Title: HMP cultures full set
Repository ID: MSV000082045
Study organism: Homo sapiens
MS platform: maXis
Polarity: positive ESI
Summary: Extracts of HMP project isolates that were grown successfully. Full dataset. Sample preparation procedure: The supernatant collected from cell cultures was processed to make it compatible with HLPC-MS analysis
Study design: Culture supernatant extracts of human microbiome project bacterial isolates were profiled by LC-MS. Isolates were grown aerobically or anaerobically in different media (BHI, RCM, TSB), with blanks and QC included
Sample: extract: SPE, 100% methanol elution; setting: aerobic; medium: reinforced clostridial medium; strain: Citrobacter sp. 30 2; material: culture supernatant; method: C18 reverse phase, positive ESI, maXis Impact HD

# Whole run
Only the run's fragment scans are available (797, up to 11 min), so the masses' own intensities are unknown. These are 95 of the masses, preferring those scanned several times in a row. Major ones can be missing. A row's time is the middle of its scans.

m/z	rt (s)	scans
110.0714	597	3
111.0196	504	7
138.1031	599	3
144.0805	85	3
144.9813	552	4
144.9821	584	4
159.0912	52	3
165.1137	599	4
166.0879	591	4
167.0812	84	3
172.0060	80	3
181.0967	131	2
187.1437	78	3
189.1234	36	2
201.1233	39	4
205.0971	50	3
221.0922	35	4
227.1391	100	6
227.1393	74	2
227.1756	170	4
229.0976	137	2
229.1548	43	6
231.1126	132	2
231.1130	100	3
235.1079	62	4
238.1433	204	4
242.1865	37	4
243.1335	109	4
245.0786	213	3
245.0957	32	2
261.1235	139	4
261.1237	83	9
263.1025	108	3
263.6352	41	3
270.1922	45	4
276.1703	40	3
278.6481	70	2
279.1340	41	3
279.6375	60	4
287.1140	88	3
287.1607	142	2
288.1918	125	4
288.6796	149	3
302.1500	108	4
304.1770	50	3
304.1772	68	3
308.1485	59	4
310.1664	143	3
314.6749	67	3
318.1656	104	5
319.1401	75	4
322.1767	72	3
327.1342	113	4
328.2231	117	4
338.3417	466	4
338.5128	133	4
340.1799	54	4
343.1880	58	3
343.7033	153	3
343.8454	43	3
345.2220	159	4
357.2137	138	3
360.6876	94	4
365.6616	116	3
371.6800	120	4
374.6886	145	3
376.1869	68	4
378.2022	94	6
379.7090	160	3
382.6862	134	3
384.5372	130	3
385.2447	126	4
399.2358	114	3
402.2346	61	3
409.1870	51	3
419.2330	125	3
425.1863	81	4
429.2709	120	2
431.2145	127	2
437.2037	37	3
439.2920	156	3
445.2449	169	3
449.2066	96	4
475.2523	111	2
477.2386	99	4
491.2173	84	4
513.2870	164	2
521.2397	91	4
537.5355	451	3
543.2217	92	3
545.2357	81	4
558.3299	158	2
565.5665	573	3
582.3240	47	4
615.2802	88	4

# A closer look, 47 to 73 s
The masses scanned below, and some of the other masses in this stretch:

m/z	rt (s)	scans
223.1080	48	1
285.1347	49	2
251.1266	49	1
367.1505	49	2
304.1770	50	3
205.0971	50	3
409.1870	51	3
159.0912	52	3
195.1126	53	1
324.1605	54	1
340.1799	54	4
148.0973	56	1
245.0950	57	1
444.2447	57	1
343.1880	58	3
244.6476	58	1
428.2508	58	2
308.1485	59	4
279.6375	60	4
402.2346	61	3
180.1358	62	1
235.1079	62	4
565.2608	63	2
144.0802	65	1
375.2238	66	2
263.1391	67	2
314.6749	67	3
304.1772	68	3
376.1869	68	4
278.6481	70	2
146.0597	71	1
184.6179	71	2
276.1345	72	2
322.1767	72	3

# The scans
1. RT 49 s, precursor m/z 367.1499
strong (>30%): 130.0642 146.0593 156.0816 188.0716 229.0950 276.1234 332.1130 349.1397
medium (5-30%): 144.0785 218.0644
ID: [M+H]+ of C17H22N2O7; probably 1-beta-D-Glucopyranosyl-L-tryptophan, NC(Cc1cn(C2OC(CO)C(O)C(O)C2O)c2ccccc12)C(=O)O or a near isomer. Confidence 0.82.
Assigned peaks: m/z 349.1397 C17H21N2O6+ (loss of H2O); m/z 332.1130 C17H18NO6+ (loss of H2O + NH3); m/z 276.1234 C15H18NO4+ (loss of C2H5NO3); m/z 229.0950 C13H13N2O2+; m/z 218.0644 C8H12NO6+; m/z 146.0593 C9H8NO+; m/z 130.0642 C9H8N+

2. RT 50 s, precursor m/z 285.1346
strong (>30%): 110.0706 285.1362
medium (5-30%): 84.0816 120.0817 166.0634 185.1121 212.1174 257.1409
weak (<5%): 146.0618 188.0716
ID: C15H17N4O2+; most likely C15H16N4O2 as [M+H]+. No structure assigned. A better scan would help confirm this. Confidence 0.75.
Chance of each structure for C15H16N4O2 [M+H]+: 27% CYCLO(-HIS-PHE), O=C1NC(Cc2cnc[nH]2)C(=O)NC1Cc1ccccc1; 73% other
Assigned peaks: m/z 285.1362 C15H17N4O2+ (precursor); m/z 257.1409 C14H17N4O+ (loss of CO); m/z 212.1174 C13H14N3+ (loss of C2H3NO2); m/z 166.0634 C12H8N+; m/z 110.0706 C5H8N3+; m/z 84.0816 C5H10N+

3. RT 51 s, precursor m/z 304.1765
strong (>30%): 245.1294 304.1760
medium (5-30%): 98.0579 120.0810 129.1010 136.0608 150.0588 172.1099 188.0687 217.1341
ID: [M+H]+ of C15H21N5O2; a weak lead is N=C(N)NCCCC1NC(=O)C(Cc2ccccc2)NC1=O or something close to it. Confidence 0.55.
Assigned peaks: m/z 304.1760 C15H22N5O2+ (precursor); m/z 245.1294 C14H17N2O2+ (loss of CH5N3); m/z 217.1341 C13H17N2O+ (loss of C2H5N3O); m/z 136.0608 C5H6N5+; m/z 129.1010 C6H13N2O+

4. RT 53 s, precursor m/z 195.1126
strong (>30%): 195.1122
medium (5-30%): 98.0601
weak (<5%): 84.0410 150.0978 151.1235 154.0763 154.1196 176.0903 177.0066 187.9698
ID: Tentative composition C10H15N2O2+. Confidence 0.81.
Assigned peaks: m/z 195.1122 C10H15N2O2+ (precursor); m/z 151.1235 C9H15N2+ (loss of CO2); m/z 98.0601 C5H8NO+ (loss of C5H7NO)

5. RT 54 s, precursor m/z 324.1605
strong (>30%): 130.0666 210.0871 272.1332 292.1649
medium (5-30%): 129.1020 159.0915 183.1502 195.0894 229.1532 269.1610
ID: Tentative composition C20H22NO3+. A better scan would help confirm this. Some main peaks are unassigned, so the spectrum may be mixed.

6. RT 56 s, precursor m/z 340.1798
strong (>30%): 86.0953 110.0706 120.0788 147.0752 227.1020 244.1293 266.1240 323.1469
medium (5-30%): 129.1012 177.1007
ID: Small ions: 147.0752 C5H11N2O3+, 86.0953 C5H12N+. Often a marker: 86.0953 (leucine or isoleucine immonium); isomers are possible.

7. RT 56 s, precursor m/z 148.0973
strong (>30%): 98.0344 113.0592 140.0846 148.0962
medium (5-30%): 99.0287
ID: Tentative composition C6H14NO3+. A better scan would help confirm this.

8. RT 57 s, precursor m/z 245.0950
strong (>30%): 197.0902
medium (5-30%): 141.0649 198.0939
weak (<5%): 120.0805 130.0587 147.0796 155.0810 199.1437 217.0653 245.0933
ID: C10H17N2O3S+; most likely C10H16N2O3S as [M+H]+. No structure assigned. Confidence 0.90. Class: Carboxylic acids and derivatives. A better scan would help confirm this.
Chance of each structure for C10H16N2O3S [M+H]+: 39% CSCCC1NC(=O)C2CC(O)CN2C1=O; 6% CSCCC1N=C(O)C2CCC(O)N2C1=O (in silico); 3% CSCCC1NC(=O)C2C(O)CCN2C1=O (in silico); 52% other
Assigned peaks: m/z 245.0933 C10H17N2O3S+ (precursor); m/z 197.0902 C9H13N2O3+ (loss of CH4S); m/z 141.0649 C6H9N2O2+

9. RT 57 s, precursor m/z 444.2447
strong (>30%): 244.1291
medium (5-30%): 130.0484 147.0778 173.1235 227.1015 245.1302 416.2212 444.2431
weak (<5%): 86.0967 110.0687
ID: C19H34N5O7+; most likely C19H33N5O7 as [M+H]+. No structure assigned. Confidence 0.89.
Chance of each structure for C19H33N5O7 [M+H]+: 9% CCC(C)C(NC(=O)C(N)CO)C(=O)N1CCCC1C(=O)NC(CCC(N)=O)C(=O)O (in silico); 6% CC(C)CC(NC(=O)C(N)CO)C(=O)N1CCCC1C(=O)NC(CCC(N)=O)C(=O)O (in silico); 85% other
Assigned peaks: m/z 244.1291 C10H18N3O4+; m/z 227.1015 C10H15N2O4+; m/z 147.0778 C8H9N3+•; m/z 86.0967 C5H12N+

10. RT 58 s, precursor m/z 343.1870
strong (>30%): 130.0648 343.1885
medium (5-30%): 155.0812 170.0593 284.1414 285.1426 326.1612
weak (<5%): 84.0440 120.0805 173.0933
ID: [M+H]+ of C17H22N6O2; a weak lead is NC(N)=NCCCC1NC(=O)C(Cc2c[nH]c3ccccc23)NC1=O or something close to it. Confidence 0.56. Class: Indoles and derivatives. A better scan would help confirm this.
Assigned peaks: m/z 343.1885 C17H23N6O2+ (precursor); m/z 326.1612 C17H20N5O2+ (loss of NH3); m/z 173.0933 C10H11N3+•; m/z 170.0593 C11H8NO+; m/z 155.0812 C7H11N2O2+; m/z 130.0648 C9H8N+; m/z 84.0440 C4H6NO+

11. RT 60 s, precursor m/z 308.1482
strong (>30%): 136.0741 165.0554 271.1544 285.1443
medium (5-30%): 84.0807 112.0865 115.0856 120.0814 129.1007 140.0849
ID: Tentative composition C16H22NO5+.

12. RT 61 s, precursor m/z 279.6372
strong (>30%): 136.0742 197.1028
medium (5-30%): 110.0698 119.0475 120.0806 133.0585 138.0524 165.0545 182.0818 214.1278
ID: Not annotated.

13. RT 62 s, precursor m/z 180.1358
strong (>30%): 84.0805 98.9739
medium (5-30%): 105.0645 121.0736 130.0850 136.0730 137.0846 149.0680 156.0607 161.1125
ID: Small ions: 84.0805 C5H10N+. Often a marker: 84.0805 (lysine or pipecolate immonium); isomers are possible.

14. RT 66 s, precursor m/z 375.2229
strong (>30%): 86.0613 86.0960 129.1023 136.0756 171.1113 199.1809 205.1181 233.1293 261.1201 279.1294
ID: Tentative composition C16H31N4O6+. A better scan would help confirm this. Confidence 0.81.
Chance of each structure for C16H30N4O6 [M+H]+: 10% Lys-Ile-Asp, CCC(C)C(NC(=O)C(N)CCCCN)C(=O)NC(CC(=O)O)C(=O)O; 4% Leu-Lys-Asp, CC(C)CC(N)C(=O)NC(CCCCN)C(=O)NC(CC(=O)O)C(=O)O; 3% Ile-Lys-Asp, CCC(C)C(N)C(=O)NC(CCCCN)C(=O)NC(CC(=O)O)C(=O)O; 83% other
Assigned peaks: m/z 279.1294 C9H19N4O6+ (loss of C7H12); m/z 233.1293 C13H17N2O2+; m/z 205.1181 C8H17N2O4+; m/z 199.1809 C11H23N2O+; m/z 171.1113 C8H15N2O2+; m/z 136.0756 C8H10NO+; m/z 129.1023 C6H13N2O+; m/z 86.0960 C5H12N+

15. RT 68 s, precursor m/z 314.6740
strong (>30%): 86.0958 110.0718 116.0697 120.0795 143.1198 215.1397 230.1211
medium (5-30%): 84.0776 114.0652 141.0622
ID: Small ions: 114.0652 C4H8N3O+, 86.0958 C5H12N+. Often a marker: 86.0958 (leucine or isoleucine immonium); isomers are possible.

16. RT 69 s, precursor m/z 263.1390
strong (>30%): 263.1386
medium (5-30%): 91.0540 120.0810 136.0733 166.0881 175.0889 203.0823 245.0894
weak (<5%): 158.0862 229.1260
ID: Tentative composition C14H19N2O3+.

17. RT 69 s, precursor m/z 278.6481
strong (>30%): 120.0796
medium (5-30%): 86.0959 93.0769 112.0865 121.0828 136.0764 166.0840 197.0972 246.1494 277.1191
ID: No annotation.

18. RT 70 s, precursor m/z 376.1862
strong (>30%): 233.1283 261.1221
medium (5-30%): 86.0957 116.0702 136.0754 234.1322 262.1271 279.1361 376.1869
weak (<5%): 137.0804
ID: [M+H]+ of C19H25N3O5; probably Pro-Tyr-Pro, O=C(NC(Cc1ccc(O)cc1)C(=O)N1CCCC1C(=O)O)C1CCCN1 or a near isomer. Confidence 0.73.
Assigned peaks: m/z 376.1869 C19H26N3O5+ (precursor); m/z 279.1361 C17H17N3O+•; m/z 261.1221 C14H17N2O3+; m/z 233.1283 C13H17N2O2+; m/z 136.0754 C8H10NO+; m/z 116.0702 C5H10NO2+; m/z 86.0957 C5H12N+

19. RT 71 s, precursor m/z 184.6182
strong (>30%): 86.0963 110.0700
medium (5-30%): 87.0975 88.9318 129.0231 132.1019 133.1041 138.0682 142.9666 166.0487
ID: Unassigned.

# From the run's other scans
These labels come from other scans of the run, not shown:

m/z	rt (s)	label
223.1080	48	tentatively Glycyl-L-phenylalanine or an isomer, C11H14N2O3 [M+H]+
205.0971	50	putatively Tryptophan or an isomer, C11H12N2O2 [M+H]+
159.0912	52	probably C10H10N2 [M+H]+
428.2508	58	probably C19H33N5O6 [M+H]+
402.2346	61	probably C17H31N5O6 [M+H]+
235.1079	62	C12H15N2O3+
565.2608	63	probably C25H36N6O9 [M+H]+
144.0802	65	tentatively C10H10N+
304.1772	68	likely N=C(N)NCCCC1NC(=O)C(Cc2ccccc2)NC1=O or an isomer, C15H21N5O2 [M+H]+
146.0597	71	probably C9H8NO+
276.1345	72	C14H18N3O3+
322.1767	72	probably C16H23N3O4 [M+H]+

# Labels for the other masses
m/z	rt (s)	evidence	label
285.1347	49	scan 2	probably C15H16N4O2 [M+H]+
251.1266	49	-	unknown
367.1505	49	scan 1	likely 1-beta-D-Glucopyranosyl-L-tryptophan or an isomer, C17H22N2O7 [M+H]+
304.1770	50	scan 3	tentatively N=C(N)NCCCC1NC(=O)C(Cc2ccccc2)NC1=O or an isomer, C15H21N5O2 [M+H]+
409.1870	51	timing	probably [2M+H]+ of the molecule that gives 205.0971 (putatively Tryptophan or an isomer)
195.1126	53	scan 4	tentatively C10H15N2O2+
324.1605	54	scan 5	tentatively C20H22NO3+ (the spectrum may be mixed)
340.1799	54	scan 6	unknown
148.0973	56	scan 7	tentatively C6H14NO3+
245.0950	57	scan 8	probably C10H16N2O3S [M+H]+
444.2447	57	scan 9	probably C19H33N5O7 [M+H]+
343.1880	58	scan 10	tentatively NC(N)=NCCCC1NC(=O)C(Cc2c[nH]c3ccccc23)NC1=O or an isomer, C17H22N6O2 [M+H]+
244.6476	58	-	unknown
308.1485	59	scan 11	tentatively C16H22NO5+
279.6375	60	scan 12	unknown
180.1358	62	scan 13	unknown
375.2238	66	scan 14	tentatively C16H31N4O6+
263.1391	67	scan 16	tentatively C14H19N2O3+
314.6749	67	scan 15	unknown
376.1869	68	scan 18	likely Pro-Tyr-Pro or an isomer, C19H25N3O5 [M+H]+
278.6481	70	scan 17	unknown
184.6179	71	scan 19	unknown

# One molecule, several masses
- At 50 s, 2 masses probably come from one molecule, putatively Tryptophan or an isomer (C11H12N2O2): 205.0971 [M+H]+ and 409.1870 [2M+H]+.